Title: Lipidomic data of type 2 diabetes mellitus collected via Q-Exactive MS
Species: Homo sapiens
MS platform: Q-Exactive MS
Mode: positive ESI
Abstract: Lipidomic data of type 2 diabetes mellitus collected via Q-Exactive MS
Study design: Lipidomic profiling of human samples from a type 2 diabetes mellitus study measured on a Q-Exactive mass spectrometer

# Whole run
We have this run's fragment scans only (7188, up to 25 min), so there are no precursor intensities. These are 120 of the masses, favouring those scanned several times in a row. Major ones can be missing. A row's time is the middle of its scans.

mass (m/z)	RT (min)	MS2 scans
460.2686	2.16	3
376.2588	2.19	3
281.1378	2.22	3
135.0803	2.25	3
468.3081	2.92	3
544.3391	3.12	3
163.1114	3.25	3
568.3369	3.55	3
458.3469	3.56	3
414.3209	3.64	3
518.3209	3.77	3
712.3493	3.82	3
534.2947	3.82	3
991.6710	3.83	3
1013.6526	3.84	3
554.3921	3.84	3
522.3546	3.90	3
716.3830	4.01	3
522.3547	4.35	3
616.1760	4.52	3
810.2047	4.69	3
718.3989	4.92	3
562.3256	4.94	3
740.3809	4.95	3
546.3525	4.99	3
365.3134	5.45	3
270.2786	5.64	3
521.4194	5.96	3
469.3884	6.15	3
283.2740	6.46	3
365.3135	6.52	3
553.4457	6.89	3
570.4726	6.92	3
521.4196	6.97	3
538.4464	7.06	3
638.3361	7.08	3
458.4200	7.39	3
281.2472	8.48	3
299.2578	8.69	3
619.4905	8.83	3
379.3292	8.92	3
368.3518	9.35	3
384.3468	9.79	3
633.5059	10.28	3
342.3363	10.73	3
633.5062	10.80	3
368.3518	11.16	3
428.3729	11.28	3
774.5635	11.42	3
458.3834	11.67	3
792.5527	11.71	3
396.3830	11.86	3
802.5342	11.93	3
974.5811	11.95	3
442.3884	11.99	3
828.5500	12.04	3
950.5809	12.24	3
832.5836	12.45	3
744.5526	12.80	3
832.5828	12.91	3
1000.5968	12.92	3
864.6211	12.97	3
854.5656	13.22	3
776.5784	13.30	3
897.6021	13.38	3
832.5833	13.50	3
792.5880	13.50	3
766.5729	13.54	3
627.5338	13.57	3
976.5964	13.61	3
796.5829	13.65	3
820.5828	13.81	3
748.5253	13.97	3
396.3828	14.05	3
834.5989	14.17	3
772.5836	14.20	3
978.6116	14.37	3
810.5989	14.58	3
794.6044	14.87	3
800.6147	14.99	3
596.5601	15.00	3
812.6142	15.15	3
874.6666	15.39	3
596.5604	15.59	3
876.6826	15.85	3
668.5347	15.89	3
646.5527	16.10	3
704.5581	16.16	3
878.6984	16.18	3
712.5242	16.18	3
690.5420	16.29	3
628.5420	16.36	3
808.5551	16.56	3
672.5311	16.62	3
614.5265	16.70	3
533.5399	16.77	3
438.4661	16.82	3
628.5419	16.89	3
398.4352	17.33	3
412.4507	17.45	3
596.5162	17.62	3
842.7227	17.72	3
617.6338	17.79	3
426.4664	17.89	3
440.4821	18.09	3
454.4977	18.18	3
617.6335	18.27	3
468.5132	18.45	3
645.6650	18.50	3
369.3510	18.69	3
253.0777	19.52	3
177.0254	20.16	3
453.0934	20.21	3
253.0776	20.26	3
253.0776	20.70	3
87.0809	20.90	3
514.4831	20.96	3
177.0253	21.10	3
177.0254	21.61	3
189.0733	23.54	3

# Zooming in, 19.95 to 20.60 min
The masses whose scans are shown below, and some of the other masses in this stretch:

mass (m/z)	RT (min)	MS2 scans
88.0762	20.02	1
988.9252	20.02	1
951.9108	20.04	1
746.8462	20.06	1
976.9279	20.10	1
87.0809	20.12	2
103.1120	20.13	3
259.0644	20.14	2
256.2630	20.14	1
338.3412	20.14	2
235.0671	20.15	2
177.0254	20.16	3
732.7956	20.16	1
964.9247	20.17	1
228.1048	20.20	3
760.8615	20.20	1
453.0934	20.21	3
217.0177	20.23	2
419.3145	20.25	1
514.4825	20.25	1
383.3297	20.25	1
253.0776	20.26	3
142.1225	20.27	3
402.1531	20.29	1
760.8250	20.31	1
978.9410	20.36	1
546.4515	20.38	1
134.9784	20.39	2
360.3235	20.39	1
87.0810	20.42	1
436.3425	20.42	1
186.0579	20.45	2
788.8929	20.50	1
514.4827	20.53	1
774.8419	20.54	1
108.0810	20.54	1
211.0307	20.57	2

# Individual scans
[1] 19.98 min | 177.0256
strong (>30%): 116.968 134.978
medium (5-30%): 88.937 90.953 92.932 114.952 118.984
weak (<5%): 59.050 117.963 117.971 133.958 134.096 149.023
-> Likely inorganic or metal-containing ion.

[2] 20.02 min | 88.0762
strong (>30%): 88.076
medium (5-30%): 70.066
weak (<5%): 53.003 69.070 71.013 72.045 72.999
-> Composition C4H10NO+; not identified further.
Peak formulas, by exact mass:
  70.066 C4H8N+ (loss of H2O)
  72.045 C3H6NO+ (loss of CH4)
  88.076 C4H10NO+ (precursor)
Chance of each structure:
  Diethanolamine, OCCNCCO as [M+H-H2O]+ (28%)
  1,2-dimethylaziridin-2-ol, CN1CC1(C)O as [M+H]+ (5%)
  2-(1-Aziridinyl)ethanol, OCCN1CC1 as [M+H]+ (4%)
  none of these (63%)

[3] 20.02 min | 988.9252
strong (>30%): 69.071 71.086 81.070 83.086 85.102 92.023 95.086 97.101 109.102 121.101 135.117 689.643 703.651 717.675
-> Composition C63H122NO6+; not identified further. Likely class: Glycerolipids.
Peak formulas, by exact mass:
  69.071 C5H9+
  71.086 C5H11+
  81.070 C6H9+
  83.086 C6H11+
  85.102 C6H13+
  95.086 C7H11+
  97.101 C7H13+
  109.102 C8H13+
  121.101 C9H13+
  135.117 C10H15+
  703.651 C45H85NO4+•
  717.675 C47H89O4+

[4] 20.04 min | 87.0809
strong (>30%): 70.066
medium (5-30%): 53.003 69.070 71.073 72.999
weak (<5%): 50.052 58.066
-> Precursor loses H2O to 69.070. By mass alone: 69.070 C5H9+. Formula: undetermined. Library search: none.

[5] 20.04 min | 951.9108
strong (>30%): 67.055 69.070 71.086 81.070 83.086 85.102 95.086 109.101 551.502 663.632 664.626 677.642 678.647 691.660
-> Best ion formula, uncertain: C60H120NO6+. What was isolated is the M+1 isotope of that ion.

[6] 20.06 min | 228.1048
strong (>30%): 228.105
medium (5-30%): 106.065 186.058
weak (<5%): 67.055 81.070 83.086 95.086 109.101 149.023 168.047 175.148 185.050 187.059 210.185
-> Best ion formula, uncertain: C11H18NO2S+. This spectrum alone may not be enough to confirm it.
Peak formulas, by exact mass:
  67.055 C5H7+ (loss of C6H11NO2S)
  81.070 C6H9+ (loss of C5H9NO2S)
  83.086 C6H11+ (loss of C5H7NO2S)
  95.086 C7H11+ (loss of C4H7NO2S)
  106.065 C7H8N+ (loss of C4H10O2S)
  109.101 C8H13+ (loss of C3H5NO2S)
  185.050 C8H11NO2S+•
  186.058 C8H12NO2S+ (loss of C3H6)
  228.105 C11H18NO2S+ (precursor)

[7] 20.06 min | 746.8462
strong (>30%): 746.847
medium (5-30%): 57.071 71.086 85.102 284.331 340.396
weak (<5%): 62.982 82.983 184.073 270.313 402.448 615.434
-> By mass alone: 85.102 C6H13+, 71.086 C5H11+. Formula: undetermined. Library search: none.

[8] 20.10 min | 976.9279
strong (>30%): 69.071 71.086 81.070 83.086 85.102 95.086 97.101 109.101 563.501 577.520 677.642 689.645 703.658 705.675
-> [M+NH4]+ of TG 59:1, C62H118O6 (rule-based lipid annotation). Only the total of carbons and double bonds is known.
Peak formulas, by exact mass:
  69.071 C5H9+
  71.086 C5H11+
  81.070 C6H9+
  83.086 C6H11+
  85.102 C6H13+
  95.086 C7H11+
  97.101 C7H13+
  109.101 C8H13+
  577.520 C37H69O4+
  689.645 C45H85O4+
  705.675 C46H89O4+

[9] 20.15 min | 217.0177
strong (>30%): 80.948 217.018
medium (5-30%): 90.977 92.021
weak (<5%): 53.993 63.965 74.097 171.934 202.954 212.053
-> Likely inorganic or metal-containing ion.

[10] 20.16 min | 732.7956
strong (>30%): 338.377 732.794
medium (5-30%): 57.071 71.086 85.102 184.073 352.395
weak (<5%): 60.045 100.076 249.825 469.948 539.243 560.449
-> By mass alone: 100.076 C5H10NO+, 85.102 C6H13+, 71.086 C5H11+. Formula: undetermined. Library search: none.

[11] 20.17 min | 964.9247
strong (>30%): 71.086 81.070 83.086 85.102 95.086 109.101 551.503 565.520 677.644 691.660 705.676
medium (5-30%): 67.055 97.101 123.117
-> Level 3: TG 58:0 | C61H118O6 | [M+NH4]+.
Peak formulas, by exact mass:
  67.055 C5H7+
  71.086 C5H11+
  81.070 C6H9+
  83.086 C6H11+
  85.102 C6H13+
  95.086 C7H11+
  97.101 C7H13+
  109.101 C8H13+
  123.117 C9H15+
  551.503 C35H67O4+
  565.520 C36H69O4+
  677.644 C44H85O4+
  691.660 C45H87O4+
  705.676 C46H89O4+

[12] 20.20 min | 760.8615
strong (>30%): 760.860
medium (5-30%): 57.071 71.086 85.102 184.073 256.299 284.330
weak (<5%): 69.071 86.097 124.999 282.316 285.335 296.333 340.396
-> By mass alone: 86.097 C5H12N+, 85.102 C6H13+, 71.086 C5H11+. Formula: undetermined. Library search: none.

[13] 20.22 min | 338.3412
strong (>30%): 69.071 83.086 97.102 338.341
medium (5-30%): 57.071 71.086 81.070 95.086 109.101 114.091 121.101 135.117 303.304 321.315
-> C22H44NO+; most likely C22H43NO as [M+H]+. No structure assigned. Likely class: Fatty Acyls.
Peak formulas, by exact mass:
  57.071 C4H9+
  69.071 C5H9+
  71.086 C5H11+
  81.070 C6H9+
  83.086 C6H11+
  95.086 C7H11+
  97.102 C7H13+
  109.101 C8H13+
  114.091 C6H12NO+
  121.101 C9H13+
  135.117 C10H15+
  338.341 C22H44NO+ (precursor)

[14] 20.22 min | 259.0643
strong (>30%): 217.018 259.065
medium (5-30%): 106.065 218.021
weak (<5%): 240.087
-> Precursor loses C3H6 to 217.018. By mass alone: 106.065 C7H8N+. Formula: undetermined. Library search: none.

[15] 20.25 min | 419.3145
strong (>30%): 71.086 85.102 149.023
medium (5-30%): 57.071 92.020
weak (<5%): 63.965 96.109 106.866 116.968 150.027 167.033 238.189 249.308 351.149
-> C26H43O4+; most likely C26H42O4 as [M+H]+. No structure assigned. Likely class: Benzene and substituted derivatives.
Peak formulas, by exact mass:
  57.071 C4H9+
  71.086 C5H11+
  85.102 C6H13+
  149.023 C8H5O3+
  167.033 C8H7O4+

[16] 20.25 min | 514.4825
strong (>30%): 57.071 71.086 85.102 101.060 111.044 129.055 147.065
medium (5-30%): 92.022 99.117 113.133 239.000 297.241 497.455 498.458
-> C31H64NO4+; most likely C31H60O4 as [M+NH4]+. No structure assigned.
Peak formulas, by exact mass:
  57.071 C4H9+
  71.086 C5H11+
  85.102 C6H13+
  99.117 C7H15+
  101.060 C5H9O2+
  111.044 C6H7O2+
  113.133 C8H17+
  129.055 C6H9O3+
  147.065 C6H11O4+
Chance of each structure for C31H60O4 [M+NH4]+:
  1-O-dodecyl 6-O-tridecyl hexanedioate, CCCCCCCCCCCCCOC(=O)CCCCC(=O)OCCCCCCCCCCCC (11%)
  CC(C)CCCCCCCCCCOC(=O)CCCCC(=O)OCCCCCCCCCC(C)C (in silico) (4%)
  none of these (85%)

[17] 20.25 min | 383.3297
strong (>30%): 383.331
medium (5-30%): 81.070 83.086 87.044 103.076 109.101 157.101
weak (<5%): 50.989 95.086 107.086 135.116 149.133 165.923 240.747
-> Composition C27H43O+; not identified further. Likely class: Steroids and steroid derivatives.
Peak formulas, by exact mass:
  81.070 C6H9+
  83.086 C6H11+
  95.086 C7H11+
  107.086 C8H11+
  109.101 C8H13+
  135.116 C10H15+
  149.133 C11H17+
  157.101 C12H13+
  383.331 C27H43O+ (precursor)
Chance of each structure for C27H42O [M+H]+:
  3,5-cholestadien-7-one, CC(C)CCCC(C)C1CCC2C3C(=O)C=C4C=CCCC4(C)C3CCC12C (38%)
  CC(C)CCCC(C)C1CCC2C3=CC=C4CC(=O)CCC4(C)C3CCC21C (13%)
  CC(C)CCCC(C)C1CCC2C3C(C=O)=C4C=CCCC4(C)C3CCC12C (6%)
  CC(C)CCCC(C)C1CCC2C3CC(=O)C4=CC=CCC4(C)C3CCC12C (3%)
  none of these (40%)

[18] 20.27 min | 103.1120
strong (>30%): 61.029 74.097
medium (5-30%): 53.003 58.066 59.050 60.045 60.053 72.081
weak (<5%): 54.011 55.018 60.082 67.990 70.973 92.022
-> By mass alone: 74.097 C4H12N+, 72.081 C4H10N+. Formula: undetermined. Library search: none.

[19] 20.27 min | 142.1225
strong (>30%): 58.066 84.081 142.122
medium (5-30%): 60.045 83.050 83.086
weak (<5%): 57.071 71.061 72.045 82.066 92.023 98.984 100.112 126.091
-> C8H16NO+; most likely C8H15NO as [M+H]+. No structure assigned.
Peak formulas, by exact mass:
  58.066 C3H8N+ (loss of C5H8O)
  60.045 C2H6NO+ (loss of C6H10)
  72.045 C3H6NO+ (loss of C5H10)
  83.050 C5H7O+ (loss of C3H9N)
  83.086 C6H11+ (loss of C2H5NO)
  84.081 C5H10N+ (loss of C3H6O)
  100.112 C6H14N+ (loss of C2H2O)
  126.091 C7H12NO+ (loss of CH4)
  142.122 C8H16NO+ (precursor)

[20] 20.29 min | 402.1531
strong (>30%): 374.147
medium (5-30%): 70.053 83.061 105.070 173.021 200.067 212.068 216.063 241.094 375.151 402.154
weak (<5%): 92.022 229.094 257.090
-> By mass alone: 105.070 C8H9+, 83.061 C4H7N2+. Formula: undetermined. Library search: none.

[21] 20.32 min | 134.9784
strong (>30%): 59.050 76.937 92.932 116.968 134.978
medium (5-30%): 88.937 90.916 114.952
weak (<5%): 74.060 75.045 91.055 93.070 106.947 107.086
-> Likely inorganic or metal-containing ion.

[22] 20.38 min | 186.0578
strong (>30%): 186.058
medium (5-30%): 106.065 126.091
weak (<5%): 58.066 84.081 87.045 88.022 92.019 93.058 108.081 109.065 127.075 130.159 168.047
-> Best ion formula, uncertain: C8H12NO2S+. This spectrum alone may not be enough to confirm it.
Peak formulas, by exact mass:
  58.066 C3H8N+ (loss of C5H4O2S)
  87.045 C4H7O2+ (loss of C4H5NS)
  88.022 C3H6NS+ (loss of C5H6O2)
  93.058 C6H7N+•
  106.065 C7H8N+ (loss of CH4O2S)
  108.081 C7H10N+ (loss of CH2O2S)
  109.065 C7H9O+ (loss of CH3NOS)
  126.091 C7H12NO+ (loss of COS)
  127.075 C7H11O2+ (loss of CHNS)
  168.047 C8H10NOS+ (loss of H2O)
  186.058 C8H12NO2S+ (precursor)

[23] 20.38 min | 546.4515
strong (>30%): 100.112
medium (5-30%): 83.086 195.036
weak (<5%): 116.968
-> Tentative formulas, best first: C34H60NO4+, score 0.70. Under C34H60NO4+: assigned ions: 100.112 C6H14N+, 83.086 C6H11+. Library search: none.

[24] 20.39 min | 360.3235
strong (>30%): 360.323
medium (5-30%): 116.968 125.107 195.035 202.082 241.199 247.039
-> Composition C22H43NNaO+; not identified further. This ion alone may not settle the call.

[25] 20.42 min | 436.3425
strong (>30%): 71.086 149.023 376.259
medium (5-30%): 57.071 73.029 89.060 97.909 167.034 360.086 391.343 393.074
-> C26H46NO4+; most likely C26H42O4 as [M+NH4]+. No structure assigned. Likely class: Benzene and substituted derivatives. A better scan would help confirm this.
Peak formulas, by exact mass:
  57.071 C4H9+
  71.086 C5H11+
  73.029 C3H5O2+
  149.023 C8H5O3+
  167.034 C8H7O4+

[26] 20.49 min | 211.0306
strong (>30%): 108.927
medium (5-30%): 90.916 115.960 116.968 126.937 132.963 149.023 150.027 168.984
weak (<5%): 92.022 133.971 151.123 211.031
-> Likely inorganic or metal-containing ion.

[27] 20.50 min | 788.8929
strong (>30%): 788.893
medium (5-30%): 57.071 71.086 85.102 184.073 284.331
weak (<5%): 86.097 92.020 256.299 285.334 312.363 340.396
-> By mass alone: 86.097 C5H12N+, 85.102 C6H13+, 71.086 C5H11+. Formula: undetermined. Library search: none.

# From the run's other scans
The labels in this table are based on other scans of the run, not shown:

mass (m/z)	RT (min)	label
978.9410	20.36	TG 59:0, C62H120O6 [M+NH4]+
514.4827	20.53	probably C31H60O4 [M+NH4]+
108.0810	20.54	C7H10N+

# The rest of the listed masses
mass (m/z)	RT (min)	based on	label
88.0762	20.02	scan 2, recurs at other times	C4H10NO+ (perhaps background, or a peak's tail)
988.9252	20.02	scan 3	C63H122NO6+
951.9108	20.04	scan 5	perhaps an isotope peak of C60H120NO6+
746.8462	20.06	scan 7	no label
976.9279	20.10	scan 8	TG 59:1, C62H118O6 [M+NH4]+
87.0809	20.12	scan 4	no label
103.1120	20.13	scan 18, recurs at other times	no label (perhaps background, or a peak's tail)
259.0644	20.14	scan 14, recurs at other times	no label (perhaps background, or a peak's tail)
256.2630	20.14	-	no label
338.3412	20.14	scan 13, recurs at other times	probably C22H43NO [M+H]+ (perhaps background, or a peak's tail)
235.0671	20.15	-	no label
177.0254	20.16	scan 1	probably an inorganic or metal-containing ion
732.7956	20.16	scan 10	no label
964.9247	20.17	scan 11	TG 58:0, C61H118O6 [M+NH4]+
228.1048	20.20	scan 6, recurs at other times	tentatively C11H18NO2S+ (perhaps background, or a peak's tail)
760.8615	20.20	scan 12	no label
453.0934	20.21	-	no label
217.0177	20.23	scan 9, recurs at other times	probably an inorganic or metal-containing ion (perhaps background, or a peak's tail)
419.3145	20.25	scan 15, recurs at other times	probably C26H42O4 [M+H]+ (perhaps background, or a peak's tail)
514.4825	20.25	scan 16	probably C31H60O4 [M+NH4]+
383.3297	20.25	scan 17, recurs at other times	C27H43O+ (perhaps background, or a peak's tail)
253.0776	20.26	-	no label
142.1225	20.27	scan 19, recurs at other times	probably C8H15NO [M+H]+ (perhaps background, or a peak's tail)
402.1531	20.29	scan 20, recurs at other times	no label (perhaps background, or a peak's tail)
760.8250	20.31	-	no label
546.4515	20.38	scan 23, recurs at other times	no label (perhaps background, or a peak's tail)
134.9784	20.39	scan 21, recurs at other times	probably an inorganic or metal-containing ion (perhaps background, or a peak's tail)
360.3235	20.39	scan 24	probably C22H43NNaO+
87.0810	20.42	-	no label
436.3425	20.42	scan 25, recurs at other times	probably C26H42O4 [M+NH4]+ (perhaps background, or a peak's tail)
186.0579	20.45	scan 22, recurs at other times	tentatively C8H12NO2S+ (perhaps background, or a peak's tail)
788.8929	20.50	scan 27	no label
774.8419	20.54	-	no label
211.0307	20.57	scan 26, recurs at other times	probably an inorganic or metal-containing ion (perhaps background, or a peak's tail)